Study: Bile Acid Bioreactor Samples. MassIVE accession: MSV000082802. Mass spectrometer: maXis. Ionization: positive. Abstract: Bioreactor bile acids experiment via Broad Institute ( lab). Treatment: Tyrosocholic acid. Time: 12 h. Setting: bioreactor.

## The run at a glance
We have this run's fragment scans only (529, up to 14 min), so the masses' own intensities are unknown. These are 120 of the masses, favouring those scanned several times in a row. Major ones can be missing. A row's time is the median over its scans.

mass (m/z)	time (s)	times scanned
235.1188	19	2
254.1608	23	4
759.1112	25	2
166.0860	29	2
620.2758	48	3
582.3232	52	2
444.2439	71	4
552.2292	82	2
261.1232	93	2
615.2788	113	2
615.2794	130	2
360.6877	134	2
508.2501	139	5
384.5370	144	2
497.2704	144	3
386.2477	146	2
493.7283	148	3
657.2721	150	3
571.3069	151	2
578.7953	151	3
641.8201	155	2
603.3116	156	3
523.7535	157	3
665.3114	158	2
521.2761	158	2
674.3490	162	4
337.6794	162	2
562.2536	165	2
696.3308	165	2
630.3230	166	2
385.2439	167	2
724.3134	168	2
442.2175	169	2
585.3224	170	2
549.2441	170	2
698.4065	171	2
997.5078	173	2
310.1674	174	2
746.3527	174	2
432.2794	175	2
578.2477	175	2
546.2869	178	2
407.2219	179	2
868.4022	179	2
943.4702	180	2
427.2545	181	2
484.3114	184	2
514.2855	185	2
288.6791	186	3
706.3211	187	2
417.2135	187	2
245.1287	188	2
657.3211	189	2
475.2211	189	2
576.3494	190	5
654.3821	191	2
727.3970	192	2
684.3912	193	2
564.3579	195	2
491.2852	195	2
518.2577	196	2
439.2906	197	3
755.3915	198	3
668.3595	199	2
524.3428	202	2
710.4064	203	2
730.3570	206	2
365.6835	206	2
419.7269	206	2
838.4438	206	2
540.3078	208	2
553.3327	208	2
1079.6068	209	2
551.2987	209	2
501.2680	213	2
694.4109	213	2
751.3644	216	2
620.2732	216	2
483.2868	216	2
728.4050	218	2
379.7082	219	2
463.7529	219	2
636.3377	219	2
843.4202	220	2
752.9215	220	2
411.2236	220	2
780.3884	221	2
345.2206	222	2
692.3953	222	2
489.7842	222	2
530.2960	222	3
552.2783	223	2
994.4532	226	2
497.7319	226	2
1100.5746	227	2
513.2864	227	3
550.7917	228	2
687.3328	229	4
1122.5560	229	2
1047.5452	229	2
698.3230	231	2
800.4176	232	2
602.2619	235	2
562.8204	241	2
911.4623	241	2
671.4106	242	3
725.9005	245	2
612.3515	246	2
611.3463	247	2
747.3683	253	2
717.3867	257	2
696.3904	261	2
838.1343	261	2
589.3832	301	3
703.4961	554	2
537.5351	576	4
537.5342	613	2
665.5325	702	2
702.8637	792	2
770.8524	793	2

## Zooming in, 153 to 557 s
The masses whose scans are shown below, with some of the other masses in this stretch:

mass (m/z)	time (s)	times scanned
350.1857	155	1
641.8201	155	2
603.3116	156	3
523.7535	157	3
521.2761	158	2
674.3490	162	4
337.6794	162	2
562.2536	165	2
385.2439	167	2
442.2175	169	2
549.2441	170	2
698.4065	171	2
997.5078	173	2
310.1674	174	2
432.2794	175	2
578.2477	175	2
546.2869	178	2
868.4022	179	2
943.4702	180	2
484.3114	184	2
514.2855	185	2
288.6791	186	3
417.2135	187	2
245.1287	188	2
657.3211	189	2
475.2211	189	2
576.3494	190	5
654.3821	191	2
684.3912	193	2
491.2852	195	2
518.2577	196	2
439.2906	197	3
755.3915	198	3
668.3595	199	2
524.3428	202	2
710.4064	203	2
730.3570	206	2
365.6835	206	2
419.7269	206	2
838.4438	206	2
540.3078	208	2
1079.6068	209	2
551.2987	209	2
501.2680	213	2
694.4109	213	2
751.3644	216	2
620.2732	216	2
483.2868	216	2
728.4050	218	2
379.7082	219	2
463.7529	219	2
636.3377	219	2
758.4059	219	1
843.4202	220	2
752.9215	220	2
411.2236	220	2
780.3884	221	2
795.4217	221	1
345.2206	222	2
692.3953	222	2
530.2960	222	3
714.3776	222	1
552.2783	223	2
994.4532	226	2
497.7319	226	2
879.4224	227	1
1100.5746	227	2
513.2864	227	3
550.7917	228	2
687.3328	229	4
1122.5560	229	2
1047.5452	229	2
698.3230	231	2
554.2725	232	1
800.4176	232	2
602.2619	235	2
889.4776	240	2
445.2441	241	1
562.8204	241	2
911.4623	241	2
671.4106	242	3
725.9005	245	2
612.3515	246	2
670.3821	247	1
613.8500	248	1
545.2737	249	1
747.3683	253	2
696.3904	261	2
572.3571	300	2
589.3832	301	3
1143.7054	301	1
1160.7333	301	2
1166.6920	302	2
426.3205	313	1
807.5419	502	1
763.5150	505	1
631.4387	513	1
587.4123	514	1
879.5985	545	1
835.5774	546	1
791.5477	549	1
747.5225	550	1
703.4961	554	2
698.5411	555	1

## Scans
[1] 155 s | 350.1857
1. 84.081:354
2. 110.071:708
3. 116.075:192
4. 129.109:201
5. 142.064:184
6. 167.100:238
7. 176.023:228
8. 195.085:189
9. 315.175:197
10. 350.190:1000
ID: Low-mass fragments fit 84.081 C5H10N+. Often a marker: 84.081 (lysine or pipecolate immonium); isomers are possible.

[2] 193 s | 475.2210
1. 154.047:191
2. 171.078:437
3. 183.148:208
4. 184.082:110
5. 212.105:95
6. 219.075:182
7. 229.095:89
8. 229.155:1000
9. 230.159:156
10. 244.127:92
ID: Likely formula C20H34N4O7S ([M+H]+, ion C20H35N4O7S+). A better scan would help confirm this.
Fragment ions:
- m/z 171.078 C7H11N2O3+
- m/z 183.148 C10H19N2O+
- m/z 184.082 C5H14NO6+
- m/z 219.075 C11H11N2O3+
- m/z 229.155 C11H21N2O3+
- m/z 244.127 C10H18N3O4+
Possible structures for C20H34N4O7S [M+H]+ (probability):
- CCC(C)C(NC(=O)C1CCCN1C(=O)C(CCSC)NC(=O)C(N)CC(=O)O)C(=O)O (in silico), p=8%
- CSCCC(NC(=O)C(N)CC(=O)O)C(=O)N1CCCC1C(=O)NC(CC(C)C)C(=O)O (in silico), p=3%
- something else, p=89%

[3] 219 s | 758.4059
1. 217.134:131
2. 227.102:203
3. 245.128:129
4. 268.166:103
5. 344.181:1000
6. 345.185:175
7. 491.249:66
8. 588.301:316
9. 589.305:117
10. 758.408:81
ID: Likely formula C37H55N7O10 ([M+H]+, ion C37H56N7O10+). Class: Carboxylic acids and derivatives.
Fragment ions:
- m/z 217.134 C13H17N2O+
- m/z 245.128 C14H17N2O2+
- m/z 268.166 C13H22N3O3+
- m/z 758.408 C37H56N7O10+ precursor
Possible structures for C37H55N7O10 [M+H]+ (probability):
- CC(NC(=O)C(N)C(C)C)C(=O)N1CCCC1C(=O)NC(Cc1ccccc1)C(=O)N1CCCC1C(=O)NC(CCC(=O)O)C(=O)NC(C(=O)O)C(C)C (in silico), p=22%
- something else, p=78%

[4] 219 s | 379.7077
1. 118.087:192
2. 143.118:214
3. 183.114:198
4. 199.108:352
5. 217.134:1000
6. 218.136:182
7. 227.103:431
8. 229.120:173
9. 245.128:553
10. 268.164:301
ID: Low-mass fragments fit 118.087 C5H12NO2+.

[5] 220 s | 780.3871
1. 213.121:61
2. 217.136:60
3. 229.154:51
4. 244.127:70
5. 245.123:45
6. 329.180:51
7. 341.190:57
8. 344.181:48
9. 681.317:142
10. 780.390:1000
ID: Comes out with scan 3, and together they fit one molecule, C37H55N7O10, as [M+H]+ there and [M+Na]+ here. So this ion is probably C37H55N7NaO10+.

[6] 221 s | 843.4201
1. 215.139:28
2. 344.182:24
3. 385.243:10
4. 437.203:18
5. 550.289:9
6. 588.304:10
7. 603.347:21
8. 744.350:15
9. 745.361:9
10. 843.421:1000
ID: Likely formula C38H60N8O12 ([M+Na]+, ion C38H60N8NaO12+). Another ion of the same compound would help confirm this.

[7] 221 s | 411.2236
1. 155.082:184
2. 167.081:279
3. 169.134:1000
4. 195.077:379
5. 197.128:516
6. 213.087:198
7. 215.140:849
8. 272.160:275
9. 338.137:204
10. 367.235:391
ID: Formula candidates: C19H31N4O6+, score 0.08. Mass differences fit CO2 to 367.235.

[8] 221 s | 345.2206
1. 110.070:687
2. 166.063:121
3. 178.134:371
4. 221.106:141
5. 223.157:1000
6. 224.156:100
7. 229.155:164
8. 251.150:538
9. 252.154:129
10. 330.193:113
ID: Reads as magnesium adduct ion (MgC13H34N2O5Na+).

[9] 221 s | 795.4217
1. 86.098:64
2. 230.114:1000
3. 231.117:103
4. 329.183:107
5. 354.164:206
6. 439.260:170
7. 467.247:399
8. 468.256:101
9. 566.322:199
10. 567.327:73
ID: Likely formula C36H58N8O12 ([M+H]+, ion C36H59N8O12+).
Fragment ions:
- m/z 86.098 C5H12N+
Possible structures for C36H58N8O12 [M+H]+ (probability):
- CCC(C)C(NC(=O)C(CCC(=O)O)NC(=O)C(CC(C)C)NC(=O)C1CCC(=O)N1)C(=O)NC(C(=O)N1CCCC1C(=O)NC(CC(N)=O)C(=O)O)C(C)C (in silico), p=8%
- CCC(C)C(NC(=O)C1CCC(=O)N1)C(=O)NC(CCC(=O)O)C(=O)NC(C(=O)NC(C(=O)N1CCCC1C(=O)NC(CC(N)=O)C(=O)O)C(C)C)C(C)CC (in silico), p=3%
- something else, p=89%

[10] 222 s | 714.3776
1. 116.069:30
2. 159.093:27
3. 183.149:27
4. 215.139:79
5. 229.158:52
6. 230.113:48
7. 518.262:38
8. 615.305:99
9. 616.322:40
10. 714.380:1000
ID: Low-mass fragments fit 116.069 C5H10NO2+.

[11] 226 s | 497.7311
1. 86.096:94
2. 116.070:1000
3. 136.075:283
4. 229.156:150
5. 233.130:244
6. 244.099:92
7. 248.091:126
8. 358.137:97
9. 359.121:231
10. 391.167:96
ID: Low-mass fragments fit 116.070 C5H10NO2+, 86.096 C5H12N+.

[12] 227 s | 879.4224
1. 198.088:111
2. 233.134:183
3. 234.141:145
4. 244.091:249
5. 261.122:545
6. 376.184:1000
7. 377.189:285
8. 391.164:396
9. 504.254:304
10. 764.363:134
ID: Likely formula C43H58N8O12 ([M+H]+, ion C43H59N8O12+).
Fragment ions:
- m/z 198.088 C8H12N3O3+

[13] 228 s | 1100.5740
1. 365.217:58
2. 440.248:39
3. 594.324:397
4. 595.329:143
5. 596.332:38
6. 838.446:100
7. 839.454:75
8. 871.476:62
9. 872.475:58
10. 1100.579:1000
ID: Ion formula C55H78N11O13+; adduct and structure open.

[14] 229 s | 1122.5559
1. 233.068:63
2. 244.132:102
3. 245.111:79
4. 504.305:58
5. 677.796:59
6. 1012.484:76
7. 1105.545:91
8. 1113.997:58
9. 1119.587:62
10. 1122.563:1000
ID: [M+Na]+ of C55H77N11O13; a weak lead is CCC(C)C(NC(=O)C1CCCN1C(=O)CNC(=O)C1CCCN1C(=O)C(Cc1ccccc1)NC(=O)C1CCCN1C(=O)C(Cc1ccc(O)cc1)NC(=O)C(N)C(C)C)C(=O)N1CCCC1C(=O)NC(CC(N)=O)C(=O)O or something close to it. Class: Carboxylic acids and derivatives. Another ion of the same compound would help confirm this.
Fragment ions:
- m/z 1105.545 C55H74N10NaO13+
- m/z 1122.563 C55H77N11NaO13+ precursor

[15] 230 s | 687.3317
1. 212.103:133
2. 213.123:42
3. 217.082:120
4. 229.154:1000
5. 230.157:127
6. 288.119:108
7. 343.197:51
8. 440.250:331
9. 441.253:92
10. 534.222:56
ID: Unassigned.

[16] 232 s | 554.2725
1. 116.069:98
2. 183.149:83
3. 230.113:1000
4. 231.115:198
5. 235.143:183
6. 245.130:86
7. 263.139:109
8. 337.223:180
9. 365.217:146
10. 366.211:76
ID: Formula candidates: C31H40NO8+, score 0.08. Low-mass fragments fit 116.069 C5H10NO2+.

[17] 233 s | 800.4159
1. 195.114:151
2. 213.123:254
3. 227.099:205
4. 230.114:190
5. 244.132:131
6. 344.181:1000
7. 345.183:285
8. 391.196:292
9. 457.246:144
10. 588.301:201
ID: Likely formula C39H57N7O11 ([M+H]+, ion C39H58N7O11+). Class: Carboxylic acids and derivatives.
Fragment ions:
- m/z 195.114 C10H15N2O2+
- m/z 213.123 C10H17N2O3+
- m/z 227.099 C5H15N4O6+

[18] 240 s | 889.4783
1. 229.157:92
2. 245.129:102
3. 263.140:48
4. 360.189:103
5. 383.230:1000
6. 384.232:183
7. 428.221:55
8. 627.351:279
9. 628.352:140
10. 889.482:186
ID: [M+H]+ of C46H64N8O10; a weak lead is CCC(C)C(NC(=O)C1CCCN1C(=O)CNC(=O)C1CCCN1C(=O)C(Cc1ccccc1)NC(=O)C1CCCN1C(=O)C(Cc1ccc(O)cc1)NC(=O)C(N)C(C)C)C(=O)O or something close to it. Class: Carboxylic acids and derivatives.
Fragment ions:
- m/z 263.140 C14H19N2O3+
- m/z 889.482 C46H65N8O10+ precursor
Possible structures for C46H64N8O10 [M+H]+ (probability):
- CCC(C)C(NC(=O)C1CCCN1C(=O)CNC(=O)C1CCCN1C(=O)C(Cc1ccccc1)NC(=O)C1CCCN1C(=O)C(Cc1ccc(O)cc1)NC(=O)C(N)C(C)C)C(=O)O, p=38%
- something else, p=62%

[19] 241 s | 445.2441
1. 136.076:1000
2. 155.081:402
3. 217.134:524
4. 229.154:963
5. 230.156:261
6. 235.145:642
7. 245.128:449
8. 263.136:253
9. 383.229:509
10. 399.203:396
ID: Mass differences fit C2H6O to 399.203.

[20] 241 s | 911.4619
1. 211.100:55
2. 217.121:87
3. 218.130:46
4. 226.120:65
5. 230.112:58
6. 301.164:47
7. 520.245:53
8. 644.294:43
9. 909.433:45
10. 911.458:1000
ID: Appears at about the same time as scan 18, and the two masses fit one molecule, C46H64N8O10, as [M+H]+ there and [M+Na]+ here. [M+Na]+ of C46H64N8O10; a weak lead is CCC(C)C(NC(=O)C1CCCN1C(=O)CNC(=O)C1CCCN1C(=O)C(Cc1ccccc1)NC(=O)C1CCCN1C(=O)C(Cc1ccc(O)cc1)NC(=O)C(N)C(C)C)C(=O)O or something close to it. Class: Carboxylic acids and derivatives. Another ion of the same compound would help confirm this.
Fragment ions:
- m/z 218.130 C12H16N3O+
- m/z 911.458 C46H64N8NaO10+ precursor

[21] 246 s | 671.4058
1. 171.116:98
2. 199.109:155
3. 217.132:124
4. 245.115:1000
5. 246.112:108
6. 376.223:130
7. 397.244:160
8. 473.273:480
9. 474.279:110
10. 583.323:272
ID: Likely formula C35H54N6O7 ([M+H]+, ion C35H55N6O7+). A better scan would help confirm this.
Fragment ions:
- m/z 171.116 C13H15+
- m/z 199.109 C9H15N2O3+
- m/z 246.112 C14H16NO3+
- m/z 583.323 C30H43N6O6+
Possible structures for C35H54N6O7 [M+H]+ (probability):
- CC(C)CC(NC(=O)C(Cc1ccccc1)NC(=O)C1CCCN1C(=O)C1CCCN1C(=O)C(NC(=O)C(N)C(C)C)C(C)C)C(=O)O, p=41%
- CCC(C)C(NC(=O)C(Cc1ccccc1)NC(=O)C1CCCN1C(=O)C1CCCN1C(=O)C(NC(=O)C(N)C(C)C)C(C)C)C(=O)O (in silico), p=4%
- something else, p=55%

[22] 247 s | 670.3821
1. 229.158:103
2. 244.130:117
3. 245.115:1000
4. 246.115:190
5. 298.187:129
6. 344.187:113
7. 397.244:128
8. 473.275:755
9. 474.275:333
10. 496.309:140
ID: Formula candidates: C34H56NO12+, score 0.23.

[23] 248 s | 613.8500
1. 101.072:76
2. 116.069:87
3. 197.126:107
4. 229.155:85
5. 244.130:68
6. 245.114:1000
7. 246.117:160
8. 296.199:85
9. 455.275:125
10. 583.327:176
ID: Low-mass fragments fit 116.069 C5H10NO2+, 101.072 C4H9N2O+.

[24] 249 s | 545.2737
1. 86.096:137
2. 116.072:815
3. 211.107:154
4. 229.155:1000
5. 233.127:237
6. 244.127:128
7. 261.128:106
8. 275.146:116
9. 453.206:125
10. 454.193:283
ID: Low-mass fragments fit 116.072 C5H10NO2+, 86.096 C5H12N+.

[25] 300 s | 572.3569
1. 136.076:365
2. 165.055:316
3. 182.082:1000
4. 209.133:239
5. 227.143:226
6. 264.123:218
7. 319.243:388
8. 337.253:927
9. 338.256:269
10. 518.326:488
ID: Neutral formula C33H49NO7 ([M+H]+); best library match Tyr-CA, SMILES CC(CCC(=O)NC(Cc1ccc(O)cc1)C(=O)O)C1CCC2C3C(O)CC4CC(O)CCC4(C)C3CC(O)C12C. Regioisomers cannot be ruled out by MS2.
Fragment ions:
- m/z 136.076 C8H10NO+ tyrosine immonium
- m/z 165.055 C9H9O3+ (*C(Cc1ccc(O)cc1)C(=O)O)
- m/z 182.082 C9H12NO3+ (*NC(Cc1ccc(O)cc1)C(=O)O)
- m/z 209.133 C16H17+
- m/z 227.143 C16H19O+
- m/z 264.123 C14H18NO4+ (*C(C)CCC(=O)NC(Cc1ccc(O)cc1)C(=O)O)
- m/z 319.243 C24H31+
- m/z 337.253 C24H33O+
- m/z 518.326 C33H44NO4+

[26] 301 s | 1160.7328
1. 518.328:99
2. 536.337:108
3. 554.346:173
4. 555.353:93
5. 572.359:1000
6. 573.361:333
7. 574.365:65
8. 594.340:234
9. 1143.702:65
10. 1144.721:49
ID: Appears at about the same time as scan 25, and together they fit one molecule, C33H49NO7, as [M+H]+ there and [2M+NH4]+ here. That would make the ion C66H102N3O14+.

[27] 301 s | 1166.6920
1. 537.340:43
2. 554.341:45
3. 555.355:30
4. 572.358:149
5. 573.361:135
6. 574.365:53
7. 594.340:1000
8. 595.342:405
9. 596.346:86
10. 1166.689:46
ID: Tentative composition C66H98N2NaO14+. What was isolated is the M+1 isotope of that ion.

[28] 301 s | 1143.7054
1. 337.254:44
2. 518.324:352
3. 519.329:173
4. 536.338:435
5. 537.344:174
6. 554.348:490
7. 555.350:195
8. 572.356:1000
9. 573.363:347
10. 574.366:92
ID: Elutes with scan 25, and the two masses fit one molecule, C33H49NO7, as [M+H]+ there and [2M+H]+ here. So this ion is probably C66H99N2O14+.

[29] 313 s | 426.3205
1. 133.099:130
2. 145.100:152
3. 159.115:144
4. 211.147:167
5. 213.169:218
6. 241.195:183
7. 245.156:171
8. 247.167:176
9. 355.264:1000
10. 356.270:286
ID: Likely formula C24H40O5 ([M+NH4]+, ion C24H44NO5+). Class: Steroids and steroid derivatives.
Fragment ions:
- m/z 145.100 C11H13+
- m/z 211.147 C16H19+
- m/z 355.264 C24H35O2+
Possible structures for C24H40O5 [M+NH4]+ (probability):
- 1beta,3alpha,7alpha-Trihydroxy-5beta-cholan-24-oic Acid, CC(CCC(=O)O)C1CCC2C3C(O)CC4CC(O)CC(O)C4(C)C3CCC12C, p=5%
- avicholic acid, CC(CCC(=O)O)C1C(O)CC2C3C(O)CC4CC(O)CCC4(C)C3CCC21C, p=4%
- cholic acid, CC(CCC(=O)O)C1CCC2C3C(O)CC4CC(O)CCC4(C)C3CC(O)C12C, p=3%
- something else, p=88%

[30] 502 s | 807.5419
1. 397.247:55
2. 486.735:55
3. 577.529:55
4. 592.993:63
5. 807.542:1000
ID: Ion formula C40H80NaO14+; adduct and structure open. Another ion of the same compound would help confirm this.

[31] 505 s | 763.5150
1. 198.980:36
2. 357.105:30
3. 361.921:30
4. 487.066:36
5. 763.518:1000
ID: Tentative composition C38H76NaO13+. A better scan would help confirm this.

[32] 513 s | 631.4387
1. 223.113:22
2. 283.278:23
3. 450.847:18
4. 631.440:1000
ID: [M+H]+ of C38H59FO6; a weak lead is dexamethasone palmitate, CCCCCCCCCCCCCCCC(=O)OCC(=O)C1(O)C(C)CC2C3CCC4=CC(=O)C=CC4(C)C3(F)C(O)CC21C or something close to it.
Fragment ions:
- m/z 283.278 C19H36F+
- m/z 631.440 C38H60FO6+ precursor
Possible structures for C38H59FO6 [M+H]+ (probability):
- dexamethasone palmitate, CCCCCCCCCCCCCCCC(=O)OCC(=O)C1(O)C(C)CC2C3CCC4=CC(=O)C=CC4(C)C3(F)C(O)CC21C, p=49%
- something else, p=51%

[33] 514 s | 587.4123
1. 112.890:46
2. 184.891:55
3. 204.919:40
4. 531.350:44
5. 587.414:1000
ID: Ion formula C30H60NaO9+; adduct and structure open. Another ion of the same compound would help confirm this.

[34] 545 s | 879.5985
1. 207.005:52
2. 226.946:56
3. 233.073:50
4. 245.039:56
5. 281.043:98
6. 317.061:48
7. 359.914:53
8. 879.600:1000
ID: Tentative composition C44H88NaO15+. Another ion of the same compound would help confirm this.

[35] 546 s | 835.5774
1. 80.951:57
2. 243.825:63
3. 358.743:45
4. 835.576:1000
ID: Tentative composition C42H84NaO14+. Another ion of the same compound would help confirm this.

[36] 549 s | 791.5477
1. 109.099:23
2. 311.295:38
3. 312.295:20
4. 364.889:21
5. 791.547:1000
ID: Likely formula C40H80O13 ([M+Na]+, ion C40H80NaO13+). Another ion of the same compound would help confirm this.
Fragment ions:
- m/z 311.295 C20H39O2+
- m/z 791.547 C40H80NaO13+ precursor

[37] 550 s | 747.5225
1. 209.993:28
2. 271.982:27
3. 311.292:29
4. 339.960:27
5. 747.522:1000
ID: Tentative composition C38H76NaO12+. A better scan would help confirm this.
Fragment ions:
- m/z 311.292 C20H39O2+
- m/z 747.522 C38H76NaO12+ precursor
Possible structures for C38H76O12 [M+Na]+ (probability):
- CCCCCCCCCCCCCCCCCC(=O)OCCOCCOCCOCCOCCOCCOCCOCCOCCOCCO, p=26%
- something else, p=74%

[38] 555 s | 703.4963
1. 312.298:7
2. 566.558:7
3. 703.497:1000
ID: Ion formula C36H72NaO11+; adduct and structure open. Another ion of the same compound would help confirm this.

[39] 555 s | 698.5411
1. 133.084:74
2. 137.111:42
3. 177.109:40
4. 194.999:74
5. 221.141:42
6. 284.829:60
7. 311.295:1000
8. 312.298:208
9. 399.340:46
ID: [M+NH4]+ of C36H72O11; a weak lead is CCCCCCCCCCCCCCCCCC(=O)OCCOCCOCCOCCOCCOCCOCCOCCOCCO or something close to it. Class: Fatty Acyls.
Fragment ions:
- m/z 133.084 C6H13O3+
- m/z 311.295 C20H39O2+

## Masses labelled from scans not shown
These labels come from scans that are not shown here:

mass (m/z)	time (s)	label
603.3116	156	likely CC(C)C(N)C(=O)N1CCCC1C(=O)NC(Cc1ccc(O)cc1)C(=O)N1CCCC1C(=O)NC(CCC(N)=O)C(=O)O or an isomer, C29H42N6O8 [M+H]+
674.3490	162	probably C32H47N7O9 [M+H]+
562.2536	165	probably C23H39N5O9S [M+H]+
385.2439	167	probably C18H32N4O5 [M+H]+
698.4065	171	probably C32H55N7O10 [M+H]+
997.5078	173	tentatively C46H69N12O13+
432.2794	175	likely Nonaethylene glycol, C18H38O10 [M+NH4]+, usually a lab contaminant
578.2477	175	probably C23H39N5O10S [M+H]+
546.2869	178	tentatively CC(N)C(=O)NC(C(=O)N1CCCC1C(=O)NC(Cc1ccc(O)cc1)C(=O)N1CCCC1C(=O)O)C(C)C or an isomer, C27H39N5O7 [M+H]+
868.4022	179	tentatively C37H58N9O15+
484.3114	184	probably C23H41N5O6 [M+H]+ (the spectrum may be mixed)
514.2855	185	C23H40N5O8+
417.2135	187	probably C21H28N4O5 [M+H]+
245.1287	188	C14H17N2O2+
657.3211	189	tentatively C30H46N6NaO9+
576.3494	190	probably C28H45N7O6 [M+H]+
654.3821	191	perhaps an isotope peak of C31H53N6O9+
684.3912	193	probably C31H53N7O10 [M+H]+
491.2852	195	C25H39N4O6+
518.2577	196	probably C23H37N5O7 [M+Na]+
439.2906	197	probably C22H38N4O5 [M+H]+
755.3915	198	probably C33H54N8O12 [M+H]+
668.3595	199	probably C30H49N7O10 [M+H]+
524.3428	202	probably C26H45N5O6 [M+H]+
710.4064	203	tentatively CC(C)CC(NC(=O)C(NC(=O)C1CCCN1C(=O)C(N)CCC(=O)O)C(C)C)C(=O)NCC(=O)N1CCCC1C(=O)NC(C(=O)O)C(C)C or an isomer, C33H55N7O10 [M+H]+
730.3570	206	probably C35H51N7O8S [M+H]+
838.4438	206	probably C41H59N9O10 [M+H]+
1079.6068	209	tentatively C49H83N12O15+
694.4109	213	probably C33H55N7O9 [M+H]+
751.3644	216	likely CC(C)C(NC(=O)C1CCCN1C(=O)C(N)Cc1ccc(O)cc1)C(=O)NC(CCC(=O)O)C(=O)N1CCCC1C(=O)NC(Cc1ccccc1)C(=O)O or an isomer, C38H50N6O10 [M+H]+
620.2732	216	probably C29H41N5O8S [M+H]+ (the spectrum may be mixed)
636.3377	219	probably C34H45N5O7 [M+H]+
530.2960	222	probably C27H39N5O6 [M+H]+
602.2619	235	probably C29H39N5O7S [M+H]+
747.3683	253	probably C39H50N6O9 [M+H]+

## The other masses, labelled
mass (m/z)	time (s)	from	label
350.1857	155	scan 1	unassigned
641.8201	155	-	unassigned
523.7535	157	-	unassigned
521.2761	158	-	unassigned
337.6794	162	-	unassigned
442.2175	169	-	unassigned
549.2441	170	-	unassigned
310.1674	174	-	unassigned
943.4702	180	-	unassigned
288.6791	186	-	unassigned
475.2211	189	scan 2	probably C20H34N4O7S [M+H]+
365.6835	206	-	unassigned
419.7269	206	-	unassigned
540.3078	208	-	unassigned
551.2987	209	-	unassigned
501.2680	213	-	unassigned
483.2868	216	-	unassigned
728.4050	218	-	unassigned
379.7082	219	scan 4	unassigned
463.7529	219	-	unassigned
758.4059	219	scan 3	probably C37H55N7O10 [M+H]+
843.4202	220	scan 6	probably C38H60N8O12 [M+Na]+
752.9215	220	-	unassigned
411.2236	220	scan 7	unassigned
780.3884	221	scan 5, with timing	probably [M+Na]+ of the molecule that gives 758.4059 (C37H55N7O10)
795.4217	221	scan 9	probably C36H58N8O12 [M+H]+
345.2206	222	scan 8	probably a magnesium adduct ion
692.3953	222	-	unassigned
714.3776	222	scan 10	unassigned
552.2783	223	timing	probably [M+Na]+ of the molecule that gives 530.2960 (C27H39N5O6)
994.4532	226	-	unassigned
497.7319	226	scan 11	unassigned
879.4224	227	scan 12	probably C43H58N8O12 [M+H]+
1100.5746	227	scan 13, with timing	probably [M+H]+ of the molecule that gives 1122.5560 (C55H77N11O13)
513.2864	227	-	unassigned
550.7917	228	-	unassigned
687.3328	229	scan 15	unassigned
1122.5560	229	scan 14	tentatively CCC(C)C(NC(=O)C1CCCN1C(=O)CNC(=O)C1CCCN1C(=O)C(Cc1ccccc1)NC(=O)C1CCCN1C(=O)C(Cc1ccc(O)cc1)NC(=O)C(N)C(C)C)C(=O)N1CCCC1C(=O)NC(CC(N)=O)C(=O)O or an isomer, C55H77N11O13 [M+Na]+
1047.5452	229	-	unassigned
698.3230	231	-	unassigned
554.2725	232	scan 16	unassigned
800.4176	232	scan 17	probably C39H57N7O11 [M+H]+
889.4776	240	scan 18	tentatively CCC(C)C(NC(=O)C1CCCN1C(=O)CNC(=O)C1CCCN1C(=O)C(Cc1ccccc1)NC(=O)C1CCCN1C(=O)C(Cc1ccc(O)cc1)NC(=O)C(N)C(C)C)C(=O)O or an isomer, C46H64N8O10 [M+H]+
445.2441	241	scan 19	unassigned
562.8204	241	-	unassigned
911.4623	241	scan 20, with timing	probably [M+Na]+ of the molecule that gives 889.4776 (C46H64N8O10)
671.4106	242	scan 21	probably C35H54N6O7 [M+H]+
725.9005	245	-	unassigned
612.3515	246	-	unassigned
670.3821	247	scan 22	unassigned
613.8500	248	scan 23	unassigned
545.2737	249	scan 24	unassigned
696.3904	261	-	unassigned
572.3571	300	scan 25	putatively Tyr-CA, C33H49NO7 [M+H]+
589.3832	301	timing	probably [M+NH4]+ of the molecule that gives 572.3571 (putatively Tyr-CA)
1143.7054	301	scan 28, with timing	probably [2M+H]+ of the molecule that gives 572.3571 (putatively Tyr-CA)
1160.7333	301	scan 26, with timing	probably [2M+NH4]+ of the molecule that gives 572.3571 (putatively Tyr-CA)
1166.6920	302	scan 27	perhaps an isotope peak of C66H98N2NaO14+
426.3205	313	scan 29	probably C24H40O5 [M+NH4]+
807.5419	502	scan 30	probably C40H80NaO14+
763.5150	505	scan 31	tentatively C38H76NaO13+
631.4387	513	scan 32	tentatively dexamethasone palmitate or an isomer, C38H59FO6 [M+H]+
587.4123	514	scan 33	probably C30H60NaO9+
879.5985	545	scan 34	tentatively C44H88NaO15+
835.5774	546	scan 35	tentatively C42H84NaO14+
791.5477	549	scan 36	probably C40H80O13 [M+Na]+
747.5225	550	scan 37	tentatively C38H76NaO12+
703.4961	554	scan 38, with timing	probably [M+Na]+ of the molecule that gives 698.5411 (C36H72O11), usually a lab contaminant
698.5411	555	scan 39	tentatively CCCCCCCCCCCCCCCCCC(=O)OCCOCCOCCOCCOCCOCCOCCOCCOCCO or an isomer, C36H72O11 [M+NH4]+, usually a lab contaminant

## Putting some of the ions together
- At 219 s, 2 masses probably come from one molecule, C37H55N7O10: 758.4059 [M+H]+ and 780.3884 [M+Na]+.
- At 222 s, 2 masses probably come from one molecule, C27H39N5O6: 530.2960 [M+H]+ and 552.2783 [M+Na]+.
- At 229 s, 2 masses probably come from one molecule, tentatively CCC(C)C(NC(=O)C1CCCN1C(=O)CNC(=O)C1CCCN1C(=O)C(Cc1ccccc1)NC(=O)C1CCCN1C(=O)C(Cc1ccc(O)cc1)NC(=O)C(N)C(C)C)C(=O)N1CCCC1C(=O)NC(CC(N)=O)C(=O)O or an isomer (C55H77N11O13): 1122.5560 [M+Na]+ and 1100.5746 [M+H]+.
- At 240 s, 2 masses probably come from one molecule, tentatively CCC(C)C(NC(=O)C1CCCN1C(=O)CNC(=O)C1CCCN1C(=O)C(Cc1ccccc1)NC(=O)C1CCCN1C(=O)C(Cc1ccc(O)cc1)NC(=O)C(N)C(C)C)C(=O)O or an isomer (C46H64N8O10): 889.4776 [M+H]+ and 911.4623 [M+Na]+.
- At 300 s, 4 masses probably come from one molecule, putatively Tyr-CA (C33H49NO7): 572.3571 [M+H]+, 589.3832 [M+NH4]+, 1143.7054 [2M+H]+ and 1160.7333 [2M+NH4]+.
- At 555 s, 2 masses probably come from one molecule, tentatively CCCCCCCCCCCCCCCCCC(=O)OCCOCCOCCOCCOCCOCCOCCOCCOCCO or an isomer (C36H72O11), usually a lab contaminant: 698.5411 [M+NH4]+ and 703.4961 [M+Na]+.